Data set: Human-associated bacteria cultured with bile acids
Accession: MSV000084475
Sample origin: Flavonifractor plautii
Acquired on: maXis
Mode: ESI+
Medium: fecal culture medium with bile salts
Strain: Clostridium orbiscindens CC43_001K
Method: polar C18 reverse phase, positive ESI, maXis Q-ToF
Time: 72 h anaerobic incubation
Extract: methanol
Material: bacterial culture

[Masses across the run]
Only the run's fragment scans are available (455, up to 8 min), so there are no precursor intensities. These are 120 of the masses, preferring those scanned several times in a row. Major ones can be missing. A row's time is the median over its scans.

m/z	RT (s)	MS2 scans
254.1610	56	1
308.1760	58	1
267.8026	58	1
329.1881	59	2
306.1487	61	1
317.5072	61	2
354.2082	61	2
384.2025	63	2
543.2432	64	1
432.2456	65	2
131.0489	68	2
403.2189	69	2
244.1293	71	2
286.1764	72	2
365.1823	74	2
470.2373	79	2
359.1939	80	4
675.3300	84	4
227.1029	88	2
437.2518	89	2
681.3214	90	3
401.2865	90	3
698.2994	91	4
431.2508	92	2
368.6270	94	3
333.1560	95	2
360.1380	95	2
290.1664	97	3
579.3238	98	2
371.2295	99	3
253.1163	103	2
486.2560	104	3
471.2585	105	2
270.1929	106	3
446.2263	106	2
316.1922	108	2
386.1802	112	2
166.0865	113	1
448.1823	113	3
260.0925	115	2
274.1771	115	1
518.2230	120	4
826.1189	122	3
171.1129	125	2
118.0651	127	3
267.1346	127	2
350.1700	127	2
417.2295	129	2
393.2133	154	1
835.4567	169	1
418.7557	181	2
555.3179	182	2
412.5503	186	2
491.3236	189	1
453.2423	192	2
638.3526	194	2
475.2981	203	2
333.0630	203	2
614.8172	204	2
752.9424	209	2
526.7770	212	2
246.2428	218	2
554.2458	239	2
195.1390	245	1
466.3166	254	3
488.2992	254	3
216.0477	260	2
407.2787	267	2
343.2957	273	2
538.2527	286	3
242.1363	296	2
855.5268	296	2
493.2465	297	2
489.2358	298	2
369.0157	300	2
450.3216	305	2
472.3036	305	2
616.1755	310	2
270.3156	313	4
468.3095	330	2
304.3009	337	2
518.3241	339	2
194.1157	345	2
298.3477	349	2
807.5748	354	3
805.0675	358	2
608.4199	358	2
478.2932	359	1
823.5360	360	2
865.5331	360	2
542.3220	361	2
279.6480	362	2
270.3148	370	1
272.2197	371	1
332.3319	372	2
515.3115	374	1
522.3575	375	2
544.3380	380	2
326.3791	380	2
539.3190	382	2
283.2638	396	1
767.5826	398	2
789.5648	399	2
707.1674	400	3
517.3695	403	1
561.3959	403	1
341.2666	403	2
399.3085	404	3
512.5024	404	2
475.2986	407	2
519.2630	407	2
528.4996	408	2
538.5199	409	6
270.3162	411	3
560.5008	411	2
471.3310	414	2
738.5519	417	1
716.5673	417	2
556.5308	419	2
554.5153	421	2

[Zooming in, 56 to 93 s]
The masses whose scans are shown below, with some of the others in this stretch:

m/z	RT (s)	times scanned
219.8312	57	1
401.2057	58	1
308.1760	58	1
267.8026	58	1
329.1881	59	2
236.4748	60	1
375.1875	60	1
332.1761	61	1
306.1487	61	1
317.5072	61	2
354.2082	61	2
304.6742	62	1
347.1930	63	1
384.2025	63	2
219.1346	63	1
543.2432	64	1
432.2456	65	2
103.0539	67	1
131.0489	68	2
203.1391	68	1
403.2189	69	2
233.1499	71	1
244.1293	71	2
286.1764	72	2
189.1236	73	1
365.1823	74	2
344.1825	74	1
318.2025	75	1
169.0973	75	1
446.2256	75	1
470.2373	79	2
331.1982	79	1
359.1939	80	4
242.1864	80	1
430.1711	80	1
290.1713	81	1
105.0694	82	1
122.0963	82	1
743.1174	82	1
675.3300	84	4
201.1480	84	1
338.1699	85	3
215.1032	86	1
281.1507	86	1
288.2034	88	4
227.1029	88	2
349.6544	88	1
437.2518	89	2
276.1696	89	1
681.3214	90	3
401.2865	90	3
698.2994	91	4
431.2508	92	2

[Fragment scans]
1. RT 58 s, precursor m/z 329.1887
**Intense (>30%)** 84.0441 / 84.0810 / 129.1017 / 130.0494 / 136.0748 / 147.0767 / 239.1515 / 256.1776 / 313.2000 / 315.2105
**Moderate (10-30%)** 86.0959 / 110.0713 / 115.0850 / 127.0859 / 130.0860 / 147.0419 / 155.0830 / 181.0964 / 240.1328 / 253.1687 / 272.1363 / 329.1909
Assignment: Low-mass fragments fit 130.0494 C5H8NO3+, 86.0959 C5H12N+, 84.0810 C5H10N+, 84.0441 C4H6NO+. Possible markers: 86.0959 (leucine or isoleucine immonium), 84.0810 (lysine or pipecolate immonium), 84.0441 (glutamate or glutamine fragment). Ranked ion formulas (unconfirmed): C16H29N2O3S+, score 0.12.

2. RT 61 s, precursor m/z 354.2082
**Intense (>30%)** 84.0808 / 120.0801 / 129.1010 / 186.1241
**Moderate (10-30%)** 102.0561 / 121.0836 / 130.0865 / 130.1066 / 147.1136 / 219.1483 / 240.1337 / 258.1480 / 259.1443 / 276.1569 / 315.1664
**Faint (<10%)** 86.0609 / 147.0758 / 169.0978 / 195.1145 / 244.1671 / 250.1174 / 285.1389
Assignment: Low-mass fragments fit 147.0758 C5H11N2O3+, 130.0865 C6H12NO2+, 120.0801 C8H10N+, 84.0808 C5H10N+. Possible markers: 120.0801 (phenylalanine immonium), 84.0808 (lysine or pipecolate immonium).

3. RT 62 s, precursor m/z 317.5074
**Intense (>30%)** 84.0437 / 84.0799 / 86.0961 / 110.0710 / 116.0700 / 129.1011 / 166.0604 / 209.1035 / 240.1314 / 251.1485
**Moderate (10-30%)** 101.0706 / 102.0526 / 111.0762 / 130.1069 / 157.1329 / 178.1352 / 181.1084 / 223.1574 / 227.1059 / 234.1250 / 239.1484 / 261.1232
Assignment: Low-mass fragments fit 116.0700 C5H10NO2+, 110.0710 C5H8N3+, 101.0706 C4H9N2O+, 86.0961 C5H12N+, 84.0799 C5H10N+, 84.0437 C4H6NO+. Possible markers: 110.0710 (histidine immonium), 86.0961 (leucine or isoleucine immonium), 84.0799 (lysine or pipecolate immonium).

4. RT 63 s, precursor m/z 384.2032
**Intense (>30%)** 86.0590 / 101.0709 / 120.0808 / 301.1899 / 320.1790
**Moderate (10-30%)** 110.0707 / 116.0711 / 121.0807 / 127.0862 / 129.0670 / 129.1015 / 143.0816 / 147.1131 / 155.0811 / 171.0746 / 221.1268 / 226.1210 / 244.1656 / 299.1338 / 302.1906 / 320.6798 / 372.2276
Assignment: Low-mass fragments fit 143.0816 C6H11N2O2+, 120.0808 C8H10N+, 116.0711 C5H10NO2+, 110.0707 C5H8N3+, 101.0709 C4H9N2O+. Possible markers: 120.0808 (phenylalanine immonium).

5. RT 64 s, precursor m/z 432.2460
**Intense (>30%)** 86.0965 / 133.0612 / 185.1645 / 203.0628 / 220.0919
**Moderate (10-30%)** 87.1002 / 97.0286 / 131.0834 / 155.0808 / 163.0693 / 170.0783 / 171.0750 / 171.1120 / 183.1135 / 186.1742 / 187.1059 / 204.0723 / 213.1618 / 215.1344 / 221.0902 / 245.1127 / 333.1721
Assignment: Low-mass fragments fit 97.0286 C5H5O2+, 86.0965 C5H12N+. Possible markers: 86.0965 (leucine or isoleucine immonium).

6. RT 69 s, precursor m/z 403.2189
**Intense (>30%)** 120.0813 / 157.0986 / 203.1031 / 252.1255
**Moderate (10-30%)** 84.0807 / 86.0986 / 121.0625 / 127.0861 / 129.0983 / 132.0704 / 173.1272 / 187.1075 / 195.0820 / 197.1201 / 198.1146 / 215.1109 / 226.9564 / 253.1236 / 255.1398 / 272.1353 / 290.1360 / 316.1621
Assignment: Best ion formula, uncertain: C17H31N4O7+. This scan alone may not settle the call. Confidence 0.86.
Peak formulas, by exact mass:
- 84.0807 = C5H10N+
- 120.0813 = C8H10N+
- 121.0625 = C6H7N3+•
- 127.0861 = C6H11N2O+
- 187.1075 = C8H15N2O3+
- 197.1201 = C14H15N+•
- 198.1146 = C13H14N2+•
- 203.1031 = C8H15N2O4+
- 252.1255 = C16H16N2O+•
- 272.1353 = C12H20N2O5+•
- 316.1621 = C14H24N2O6+•

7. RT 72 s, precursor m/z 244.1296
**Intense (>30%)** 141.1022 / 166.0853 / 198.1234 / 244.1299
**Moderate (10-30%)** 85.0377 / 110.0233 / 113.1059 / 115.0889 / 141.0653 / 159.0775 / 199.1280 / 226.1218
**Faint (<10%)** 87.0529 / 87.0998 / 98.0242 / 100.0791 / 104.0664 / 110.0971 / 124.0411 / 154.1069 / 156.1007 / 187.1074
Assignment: Best ion formula, uncertain: C10H18N3O4+. Confidence 0.78.
Peak formulas, by exact mass:
- 98.0242 = C4H4NO2+
- 110.0233 = C5H4NO2+
- 110.0971 = C7H12N+
- 141.0653 = C6H9N2O2+
- 141.1022 = C7H13N2O+
- 166.0853 = C9H12NO2+
- 187.1074 = C8H15N2O3+
- 198.1234 = C9H16N3O2+
- 244.1299 = C10H18N3O4+ precursor

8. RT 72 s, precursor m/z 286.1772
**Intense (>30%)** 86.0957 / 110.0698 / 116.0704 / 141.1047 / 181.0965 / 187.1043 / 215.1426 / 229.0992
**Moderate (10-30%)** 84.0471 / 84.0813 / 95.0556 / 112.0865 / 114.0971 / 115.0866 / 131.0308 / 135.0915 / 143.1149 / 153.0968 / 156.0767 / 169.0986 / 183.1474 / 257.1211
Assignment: Ion formula C13H24N3O4+; adduct and structure open. This scan alone may not settle the call.

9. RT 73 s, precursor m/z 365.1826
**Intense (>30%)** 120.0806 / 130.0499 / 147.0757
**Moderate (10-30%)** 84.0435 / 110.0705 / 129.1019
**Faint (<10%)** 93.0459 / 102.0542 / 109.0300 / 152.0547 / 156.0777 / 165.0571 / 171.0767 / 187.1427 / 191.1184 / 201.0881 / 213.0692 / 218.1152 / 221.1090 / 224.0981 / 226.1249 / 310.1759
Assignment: [M+H]+ of C17H24N4O5; probably Phe-Ala-Gln, CC(NC(=O)C(N)Cc1ccccc1)C(=O)NC(CCC(N)=O)C(=O)O or a near isomer. Confidence 0.70.
Peak formulas, by exact mass:
- 84.0435 = C4H6NO+
- 102.0542 = C4H8NO2+
- 110.0705 = C5H8N3+
- 120.0806 = C8H10N+
- 129.1019 = C6H13N2O+
- 130.0499 = C5H8NO3+
- 147.0757 = C5H11N2O3+
- 152.0547 = C4H10NO5+
- 191.1184 = C11H15N2O+

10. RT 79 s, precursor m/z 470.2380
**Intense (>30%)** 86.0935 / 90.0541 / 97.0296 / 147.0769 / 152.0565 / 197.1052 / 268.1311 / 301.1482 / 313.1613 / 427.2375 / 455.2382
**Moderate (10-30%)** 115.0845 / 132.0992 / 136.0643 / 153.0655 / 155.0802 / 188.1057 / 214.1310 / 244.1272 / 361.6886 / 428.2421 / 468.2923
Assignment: Low-mass fragments fit 90.0541 C3H8NO2+.

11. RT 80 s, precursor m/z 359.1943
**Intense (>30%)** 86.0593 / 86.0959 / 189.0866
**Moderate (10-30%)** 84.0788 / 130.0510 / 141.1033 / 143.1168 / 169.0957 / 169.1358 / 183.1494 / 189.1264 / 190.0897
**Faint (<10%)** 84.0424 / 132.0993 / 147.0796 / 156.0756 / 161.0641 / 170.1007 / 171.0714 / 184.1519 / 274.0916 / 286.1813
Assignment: Best ion formula, uncertain: C15H27N4O6+. This scan alone may not settle the call. Confidence 0.69.
Possible structures for C15H26N4O6 [M+H]+ (probability):
- CCC(C)C(NC(=O)CNC(=O)CNC(=O)C(C)NC(C)=O)C(=O)O (in silico) (7%)
- COC(=O)C(C)NC(=O)C(C)NC(=O)C(C)NC(=O)C(C)NC(C)=O (3%)
- something else (90%)
Peak formulas, by exact mass:
- 86.0593 = C4H8NO+
- 86.0959 = C5H12N+
- 143.1168 = C7H15N2O+
- 147.0796 = C10H11O+
- 183.1494 = C10H19N2O+
- 189.0866 = C7H13N2O4+
- 189.1264 = C13H17O+

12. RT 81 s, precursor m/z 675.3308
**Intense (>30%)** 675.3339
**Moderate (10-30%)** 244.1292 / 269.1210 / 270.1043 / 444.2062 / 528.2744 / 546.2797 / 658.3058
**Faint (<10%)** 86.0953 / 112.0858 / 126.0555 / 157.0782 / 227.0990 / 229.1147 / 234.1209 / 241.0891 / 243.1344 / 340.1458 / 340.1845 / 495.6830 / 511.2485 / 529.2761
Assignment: Ion C27H47N8O12+, likely [M+H]+ of C27H46N8O12; structure open. This scan alone may not settle the call. Confidence 0.80.
Possible structures for C27H46N8O12 [M+H]+ (probability):
- CC(C)CC(NC(=O)C(CCC(=O)O)NC(=O)C(N)CCCN=C(N)N)C(=O)NC(CCC(=O)O)C(=O)NC(CCC(=O)O)C(=O)O (12%)
- CCC(C)C(NC(=O)C(CCC(=O)O)NC(=O)C(N)CCCNC(=N)N)C(=O)NC(CCC(=O)O)C(=O)NC(CCC(=O)O)C(=O)O (in silico) (3%)
- something else (85%)
Peak formulas, by exact mass:
- 126.0555 = C6H8NO2+
- 269.1210 = C6H17N6O6+
- 270.1043 = C6H16N5O7+
- 658.3058 = C27H44N7O12+
- 675.3339 = C27H47N8O12+ precursor

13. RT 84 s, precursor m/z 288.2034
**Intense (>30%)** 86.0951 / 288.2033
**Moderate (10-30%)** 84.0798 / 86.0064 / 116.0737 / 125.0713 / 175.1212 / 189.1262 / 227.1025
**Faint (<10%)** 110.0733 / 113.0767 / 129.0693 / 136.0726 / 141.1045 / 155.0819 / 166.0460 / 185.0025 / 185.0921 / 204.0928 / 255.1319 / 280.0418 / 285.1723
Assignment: Ion formula C12H26N5O3+; adduct and structure open. This scan alone may not settle the call.

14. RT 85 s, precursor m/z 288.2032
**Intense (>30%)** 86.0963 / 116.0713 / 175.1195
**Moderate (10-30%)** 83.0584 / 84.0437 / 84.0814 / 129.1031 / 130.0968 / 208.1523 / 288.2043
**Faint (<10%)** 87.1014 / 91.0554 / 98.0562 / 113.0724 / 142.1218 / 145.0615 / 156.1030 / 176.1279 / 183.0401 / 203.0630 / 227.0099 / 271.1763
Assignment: Ion C12H26N5O3+, likely [M+H]+ of C12H25N5O3; structure open. Confidence 0.80. Class: Carboxylic acids and derivatives.
Possible structures for C12H25N5O3 [M+H]+ (probability):
- LR dipeptide, CC(C)CC(N)C(=O)NC(CCCN=C(N)N)C(=O)O (36%)
- isoleucylarginine, CCC(C)C(N)C(=O)NC(CCCN=C(N)N)C(=O)O (33%)
- something else (31%)
Peak formulas, by exact mass:
- 84.0437 = C4H6NO+
- 84.0814 = C5H10N+
- 86.0963 = C5H12N+
- 116.0713 = C5H10NO2+
- 129.1031 = C6H13N2O+
- 130.0968 = C5H12N3O+
- 142.1218 = C8H16NO+
- 145.0615 = C5H9N2O3+
- 175.1195 = C6H15N4O2+
- 176.1279 = C8H18NO3+
- 271.1763 = C12H23N4O3+
- 288.2043 = C12H26N5O3+ precursor

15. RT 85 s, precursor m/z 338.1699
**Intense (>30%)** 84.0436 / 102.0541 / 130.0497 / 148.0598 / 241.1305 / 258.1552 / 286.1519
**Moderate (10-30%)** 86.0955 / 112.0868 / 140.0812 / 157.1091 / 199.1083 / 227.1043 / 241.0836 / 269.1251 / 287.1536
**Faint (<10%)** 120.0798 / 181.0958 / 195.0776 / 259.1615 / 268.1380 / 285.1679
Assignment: Low-mass fragments fit 140.0812 C6H10N3O+, 130.0497 C5H8NO3+, 112.0868 C5H10N3+, 102.0541 C4H8NO2+, 86.0955 C5H12N+, 84.0436 C4H6NO+. Possible markers: 86.0955 (leucine or isoleucine immonium), 84.0436 (glutamate or glutamine fragment).

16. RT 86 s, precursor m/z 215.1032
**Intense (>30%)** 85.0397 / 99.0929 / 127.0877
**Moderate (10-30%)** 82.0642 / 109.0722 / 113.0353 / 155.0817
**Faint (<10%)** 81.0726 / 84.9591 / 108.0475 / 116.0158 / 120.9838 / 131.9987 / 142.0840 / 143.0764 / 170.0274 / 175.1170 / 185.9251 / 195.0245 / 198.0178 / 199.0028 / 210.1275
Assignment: Best ion formula, uncertain: C9H15N2O4+.

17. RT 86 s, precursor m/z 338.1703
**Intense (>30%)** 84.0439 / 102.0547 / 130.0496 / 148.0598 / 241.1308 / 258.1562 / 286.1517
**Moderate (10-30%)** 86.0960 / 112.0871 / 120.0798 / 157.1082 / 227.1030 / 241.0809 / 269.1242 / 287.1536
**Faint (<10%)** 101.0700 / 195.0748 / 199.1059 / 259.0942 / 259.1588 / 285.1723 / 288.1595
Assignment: Low-mass fragments fit 157.1082 C6H13N4O+, 130.0496 C5H8NO3+, 102.0547 C4H8NO2+, 101.0700 C4H9N2O+, 86.0960 C5H12N+, 84.0439 C4H6NO+. Possible markers: 86.0960 (leucine or isoleucine immonium), 84.0439 (glutamate or glutamine fragment). Ranked ion formulas (unconfirmed): C16H24N3O5+, score 0.28.

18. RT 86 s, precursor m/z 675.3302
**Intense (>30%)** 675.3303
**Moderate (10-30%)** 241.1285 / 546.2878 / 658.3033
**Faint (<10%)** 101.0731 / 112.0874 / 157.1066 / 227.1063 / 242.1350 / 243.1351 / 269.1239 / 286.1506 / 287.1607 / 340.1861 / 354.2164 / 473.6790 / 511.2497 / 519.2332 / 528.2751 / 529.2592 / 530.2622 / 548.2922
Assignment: Ion C27H47N8O12+, likely [M+H]+ of C27H46N8O12; structure open. Confidence 0.81.
Possible structures for C27H46N8O12 [M+H]+ (probability):
- CC(C)CC(NC(=O)C(CCC(=O)O)NC(=O)C(N)CCCN=C(N)N)C(=O)NC(CCC(=O)O)C(=O)NC(CCC(=O)O)C(=O)O (16%)
- CCC(C)C(NC(=O)C(CCC(=O)O)NC(=O)C(N)CCCNC(=N)N)C(=O)NC(CCC(=O)O)C(=O)NC(CCC(=O)O)C(=O)O (in silico) (5%)
- something else (79%)
Peak formulas, by exact mass:
- 112.0874 = C5H10N3+
- 227.1063 = C15H15O2+
- 354.2164 = C21H28N3O2+
- 530.2622 = C26H36N5O7+
- 546.2878 = C22H40N7O9+
- 658.3033 = C27H44N7O12+
- 675.3303 = C27H47N8O12+ precursor

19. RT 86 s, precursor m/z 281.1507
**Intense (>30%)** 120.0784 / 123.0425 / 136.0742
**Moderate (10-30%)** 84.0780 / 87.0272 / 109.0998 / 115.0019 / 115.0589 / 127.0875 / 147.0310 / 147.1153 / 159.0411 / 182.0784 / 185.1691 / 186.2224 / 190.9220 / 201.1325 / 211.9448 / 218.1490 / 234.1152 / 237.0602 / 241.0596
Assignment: Ion formula C14H21N2O4+; adduct and structure open. This scan alone may not settle the call.

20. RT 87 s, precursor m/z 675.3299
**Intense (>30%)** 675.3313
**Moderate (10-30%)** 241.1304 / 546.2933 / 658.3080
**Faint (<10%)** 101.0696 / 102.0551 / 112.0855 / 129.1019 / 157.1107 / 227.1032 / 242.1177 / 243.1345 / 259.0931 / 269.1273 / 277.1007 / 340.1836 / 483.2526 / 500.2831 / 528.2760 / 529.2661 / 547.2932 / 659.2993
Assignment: Ion C27H47N8O12+, likely [M+H]+ of C27H46N8O12; structure open. Confidence 0.82.
Possible structures for C27H46N8O12 [M+H]+ (probability):
- CC(C)CC(NC(=O)C(CCC(=O)O)NC(=O)C(N)CCCN=C(N)N)C(=O)NC(CCC(=O)O)C(=O)NC(CCC(=O)O)C(=O)O (16%)
- CCC(C)C(NC(=O)C(CCC(=O)O)NC(=O)C(N)CCCNC(=N)N)C(=O)NC(CCC(=O)O)C(=O)NC(CCC(=O)O)C(=O)O (in silico) (5%)
- something else (79%)
Peak formulas, by exact mass:
- 102.0551 = C4H8NO2+
- 129.1019 = C6H13N2O+
- 242.1177 = C15H16NO2+
- 269.1273 = C16H17N2O2+
- 547.2932 = C19H43N6O12+
- 659.2993 = C26H43N8O12+
- 675.3313 = C27H47N8O12+ precursor

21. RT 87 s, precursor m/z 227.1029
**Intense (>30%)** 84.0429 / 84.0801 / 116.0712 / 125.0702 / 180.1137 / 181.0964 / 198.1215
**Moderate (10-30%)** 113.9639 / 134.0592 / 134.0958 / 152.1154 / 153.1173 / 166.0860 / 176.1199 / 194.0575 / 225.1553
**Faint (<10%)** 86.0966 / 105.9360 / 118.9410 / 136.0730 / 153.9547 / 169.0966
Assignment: Best ion formula, uncertain: C10H15N2O4+.

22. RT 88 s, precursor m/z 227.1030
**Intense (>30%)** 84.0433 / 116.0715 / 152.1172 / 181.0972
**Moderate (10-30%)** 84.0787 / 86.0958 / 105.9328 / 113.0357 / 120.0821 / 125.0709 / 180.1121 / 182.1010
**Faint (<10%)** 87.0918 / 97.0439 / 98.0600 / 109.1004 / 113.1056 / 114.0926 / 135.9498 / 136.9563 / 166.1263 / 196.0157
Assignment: Best ion formula, uncertain: C10H15N2O4+.

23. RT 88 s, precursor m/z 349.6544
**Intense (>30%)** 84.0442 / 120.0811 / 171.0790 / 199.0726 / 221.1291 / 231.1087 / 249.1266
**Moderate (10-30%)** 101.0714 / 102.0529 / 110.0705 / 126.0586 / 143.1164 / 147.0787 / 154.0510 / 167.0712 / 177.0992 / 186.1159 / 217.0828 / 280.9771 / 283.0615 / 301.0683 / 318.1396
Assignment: Low-mass fragments fit 120.0811 C8H10N+, 110.0705 C5H8N3+, 101.0714 C4H9N2O+, 84.0442 C4H6NO+. Possible markers: 120.0811 (phenylalanine immonium), 84.0442 (glutamate or glutamine fragment).

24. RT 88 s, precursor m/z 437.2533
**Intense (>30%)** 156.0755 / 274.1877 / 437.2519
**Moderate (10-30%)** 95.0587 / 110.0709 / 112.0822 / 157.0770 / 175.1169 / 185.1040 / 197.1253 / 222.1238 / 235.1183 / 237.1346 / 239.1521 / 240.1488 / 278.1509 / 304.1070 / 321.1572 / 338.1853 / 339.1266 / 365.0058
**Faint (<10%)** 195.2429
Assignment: Low-mass fragments fit 110.0709 C5H8N3+.

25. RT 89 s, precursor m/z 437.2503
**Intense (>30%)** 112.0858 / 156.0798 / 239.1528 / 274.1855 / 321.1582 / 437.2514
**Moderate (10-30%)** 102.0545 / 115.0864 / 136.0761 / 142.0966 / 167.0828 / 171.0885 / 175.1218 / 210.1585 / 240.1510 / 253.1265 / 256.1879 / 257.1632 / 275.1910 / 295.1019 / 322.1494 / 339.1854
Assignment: Low-mass fragments fit 142.0966 C6H12N3O+, 136.0761 C8H10NO+, 115.0864 C5H11N2O+, 102.0545 C4H8NO2+. Possible markers: 136.0761 (tyrosine immonium).

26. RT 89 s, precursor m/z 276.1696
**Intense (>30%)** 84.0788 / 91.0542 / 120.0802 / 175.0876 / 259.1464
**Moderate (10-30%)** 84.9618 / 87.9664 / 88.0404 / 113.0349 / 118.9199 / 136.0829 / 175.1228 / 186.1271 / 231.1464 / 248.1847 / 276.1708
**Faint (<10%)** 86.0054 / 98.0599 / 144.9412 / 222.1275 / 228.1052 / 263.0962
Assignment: Ion formula C15H22N3O2+; adduct and structure open. This scan alone may not settle the call.

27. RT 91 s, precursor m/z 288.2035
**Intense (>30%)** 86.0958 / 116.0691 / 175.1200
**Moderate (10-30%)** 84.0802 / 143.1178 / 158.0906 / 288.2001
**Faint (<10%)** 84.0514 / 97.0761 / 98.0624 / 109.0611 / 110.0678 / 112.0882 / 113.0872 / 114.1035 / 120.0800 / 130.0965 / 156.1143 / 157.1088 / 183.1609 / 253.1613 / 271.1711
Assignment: Ion C12H26N5O3+, likely [M+H]+ of C12H25N5O3; structure open. Confidence 0.91. Class: Carboxylic acids and derivatives.
Possible structures for C12H25N5O3 [M+H]+ (probability):
- LR dipeptide, CC(C)CC(N)C(=O)NC(CCCN=C(N)N)C(=O)O (24%)
- isoleucylarginine, CCC(C)C(N)C(=O)NC(CCCN=C(N)N)C(=O)O (13%)
- something else (63%)
Peak formulas, by exact mass:
- 84.0802 = C5H10N+
- 86.0958 = C5H12N+
- 97.0761 = C5H9N2+
- 109.0611 = C2H9N2O3+
- 120.0800 = C8H10N+
- 130.0965 = C5H12N3O+
- 143.1178 = C7H15N2O+
- 157.1088 = C6H13N4O+
- 183.1609 = C9H19N4+
- 288.2001 = C12H26N5O3+ precursor

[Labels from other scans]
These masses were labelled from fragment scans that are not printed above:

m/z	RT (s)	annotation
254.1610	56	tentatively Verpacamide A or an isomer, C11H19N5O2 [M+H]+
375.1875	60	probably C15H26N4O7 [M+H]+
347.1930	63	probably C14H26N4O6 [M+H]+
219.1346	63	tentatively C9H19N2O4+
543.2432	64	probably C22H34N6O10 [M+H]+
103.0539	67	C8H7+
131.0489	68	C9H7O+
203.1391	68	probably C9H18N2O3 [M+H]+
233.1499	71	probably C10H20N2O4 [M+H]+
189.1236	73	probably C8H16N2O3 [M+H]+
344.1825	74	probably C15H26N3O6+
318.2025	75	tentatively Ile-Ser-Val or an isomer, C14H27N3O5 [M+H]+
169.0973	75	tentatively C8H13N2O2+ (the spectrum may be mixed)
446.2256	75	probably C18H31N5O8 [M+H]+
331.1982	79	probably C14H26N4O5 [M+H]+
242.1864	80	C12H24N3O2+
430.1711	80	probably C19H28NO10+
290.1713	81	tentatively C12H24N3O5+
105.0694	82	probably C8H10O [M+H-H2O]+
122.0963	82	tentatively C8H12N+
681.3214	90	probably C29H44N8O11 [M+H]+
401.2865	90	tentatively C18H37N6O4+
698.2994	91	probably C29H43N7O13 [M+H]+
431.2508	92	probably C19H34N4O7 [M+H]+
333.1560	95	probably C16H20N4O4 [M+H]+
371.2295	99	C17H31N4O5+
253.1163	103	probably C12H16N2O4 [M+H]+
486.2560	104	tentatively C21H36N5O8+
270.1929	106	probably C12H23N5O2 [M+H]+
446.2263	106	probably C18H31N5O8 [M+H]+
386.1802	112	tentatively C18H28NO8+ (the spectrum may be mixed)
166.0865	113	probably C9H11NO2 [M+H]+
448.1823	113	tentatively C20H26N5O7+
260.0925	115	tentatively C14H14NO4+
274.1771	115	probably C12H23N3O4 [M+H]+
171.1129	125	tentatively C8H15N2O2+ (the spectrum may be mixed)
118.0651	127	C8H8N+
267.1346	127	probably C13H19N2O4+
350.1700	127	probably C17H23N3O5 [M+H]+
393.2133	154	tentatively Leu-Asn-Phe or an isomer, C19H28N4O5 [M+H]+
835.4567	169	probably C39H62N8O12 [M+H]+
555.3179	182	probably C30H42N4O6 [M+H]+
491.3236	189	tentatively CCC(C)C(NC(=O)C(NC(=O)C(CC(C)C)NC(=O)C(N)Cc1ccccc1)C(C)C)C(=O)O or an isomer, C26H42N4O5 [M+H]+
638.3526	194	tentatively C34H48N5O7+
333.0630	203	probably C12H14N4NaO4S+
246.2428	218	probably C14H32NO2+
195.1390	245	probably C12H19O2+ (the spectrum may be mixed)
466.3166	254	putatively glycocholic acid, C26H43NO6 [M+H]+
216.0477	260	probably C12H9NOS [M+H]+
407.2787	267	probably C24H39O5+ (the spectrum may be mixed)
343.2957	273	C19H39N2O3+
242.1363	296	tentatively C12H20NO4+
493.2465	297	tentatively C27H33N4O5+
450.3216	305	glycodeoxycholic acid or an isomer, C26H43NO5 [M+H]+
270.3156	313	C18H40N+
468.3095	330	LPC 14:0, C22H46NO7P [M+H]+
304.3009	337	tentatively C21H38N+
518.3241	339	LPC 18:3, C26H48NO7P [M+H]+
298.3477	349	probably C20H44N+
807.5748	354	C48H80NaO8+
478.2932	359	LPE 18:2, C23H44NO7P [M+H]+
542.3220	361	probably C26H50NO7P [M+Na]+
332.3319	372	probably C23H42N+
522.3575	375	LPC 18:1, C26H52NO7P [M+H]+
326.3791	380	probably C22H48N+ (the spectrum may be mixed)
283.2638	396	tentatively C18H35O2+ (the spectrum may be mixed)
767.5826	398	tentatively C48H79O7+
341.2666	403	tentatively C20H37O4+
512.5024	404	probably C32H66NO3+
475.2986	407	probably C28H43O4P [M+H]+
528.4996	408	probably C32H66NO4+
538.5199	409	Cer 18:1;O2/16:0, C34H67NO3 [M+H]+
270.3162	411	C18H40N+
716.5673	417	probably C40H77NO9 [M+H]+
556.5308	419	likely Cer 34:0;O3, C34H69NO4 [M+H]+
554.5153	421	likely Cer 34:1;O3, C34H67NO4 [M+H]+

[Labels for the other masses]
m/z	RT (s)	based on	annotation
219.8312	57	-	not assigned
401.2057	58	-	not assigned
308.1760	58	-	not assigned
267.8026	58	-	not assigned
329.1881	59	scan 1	not assigned
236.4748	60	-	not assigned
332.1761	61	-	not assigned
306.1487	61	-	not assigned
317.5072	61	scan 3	not assigned
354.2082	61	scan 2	not assigned
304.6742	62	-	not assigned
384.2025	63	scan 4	not assigned
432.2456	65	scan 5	not assigned
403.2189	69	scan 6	tentatively C17H31N4O7+
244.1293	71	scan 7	tentatively C10H18N3O4+
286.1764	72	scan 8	probably C13H24N3O4+
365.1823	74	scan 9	likely Phe-Ala-Gln or an isomer, C17H24N4O5 [M+H]+
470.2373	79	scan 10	not assigned
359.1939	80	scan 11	tentatively C15H27N4O6+
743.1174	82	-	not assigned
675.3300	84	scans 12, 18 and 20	probably C27H46N8O12 [M+H]+
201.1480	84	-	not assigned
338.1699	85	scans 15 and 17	not assigned
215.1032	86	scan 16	tentatively C9H15N2O4+
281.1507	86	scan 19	probably C14H21N2O4+
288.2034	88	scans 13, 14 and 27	probably C12H25N5O3 [M+H]+
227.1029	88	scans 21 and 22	tentatively C10H15N2O4+
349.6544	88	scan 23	not assigned
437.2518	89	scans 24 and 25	not assigned
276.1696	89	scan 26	probably C15H22N3O2+
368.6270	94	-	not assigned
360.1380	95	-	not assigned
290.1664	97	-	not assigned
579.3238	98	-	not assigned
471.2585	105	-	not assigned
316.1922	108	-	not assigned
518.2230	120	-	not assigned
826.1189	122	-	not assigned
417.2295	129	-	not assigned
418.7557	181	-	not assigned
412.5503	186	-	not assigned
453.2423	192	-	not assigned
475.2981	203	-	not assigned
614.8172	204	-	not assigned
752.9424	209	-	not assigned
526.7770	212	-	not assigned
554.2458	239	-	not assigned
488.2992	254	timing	probably [M+Na]+ of the molecule that gives 466.3166 (putatively glycocholic acid)
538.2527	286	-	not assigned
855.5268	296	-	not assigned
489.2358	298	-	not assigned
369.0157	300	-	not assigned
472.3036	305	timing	probably [M+Na]+ of the molecule that gives 450.3216 (glycodeoxycholic acid or an isomer)
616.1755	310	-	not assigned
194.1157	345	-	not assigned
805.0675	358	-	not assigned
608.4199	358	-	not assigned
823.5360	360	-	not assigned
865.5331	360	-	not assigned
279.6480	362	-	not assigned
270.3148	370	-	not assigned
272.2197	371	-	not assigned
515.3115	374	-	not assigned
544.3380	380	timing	probably [M+Na]+ of the molecule that gives 522.3575 (LPC 18:1)
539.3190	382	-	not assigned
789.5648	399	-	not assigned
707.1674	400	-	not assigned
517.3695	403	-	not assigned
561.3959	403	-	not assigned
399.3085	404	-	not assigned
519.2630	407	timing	probably [M+2Na-H]+ of the molecule that gives 475.2986 (C28H43O4P)
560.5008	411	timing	probably [M+Na]+ of the molecule that gives 538.5199 (Cer 18:1;O2/16:0)
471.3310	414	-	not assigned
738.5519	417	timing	probably [M+Na]+ of the molecule that gives 716.5673 (C40H77NO9)

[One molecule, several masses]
- At 254 s, 2 masses probably come from one molecule, putatively glycocholic acid (C26H43NO6): 466.3166 [M+H]+ and 488.2992 [M+Na]+.
- At 305 s, 2 masses probably come from one molecule, glycodeoxycholic acid or an isomer (C26H43NO5): 450.3216 [M+H]+ and 472.3036 [M+Na]+.
- At 375 s, 2 masses probably come from one molecule, LPC 18:1 (C26H52NO7P): 522.3575 [M+H]+ and 544.3380 [M+Na]+.
- At 407 s, 2 masses probably come from one molecule, C28H43O4P: 475.2986 [M+H]+ and 519.2630 [M+2Na-H]+.
- At 409 s, 2 masses probably come from one molecule, Cer 18:1;O2/16:0 (C34H67NO3): 538.5199 [M+H]+ and 560.5008 [M+Na]+.
- At 417 s, 2 masses probably come from one molecule, C40H77NO9: 716.5673 [M+H]+ and 738.5519 [M+Na]+.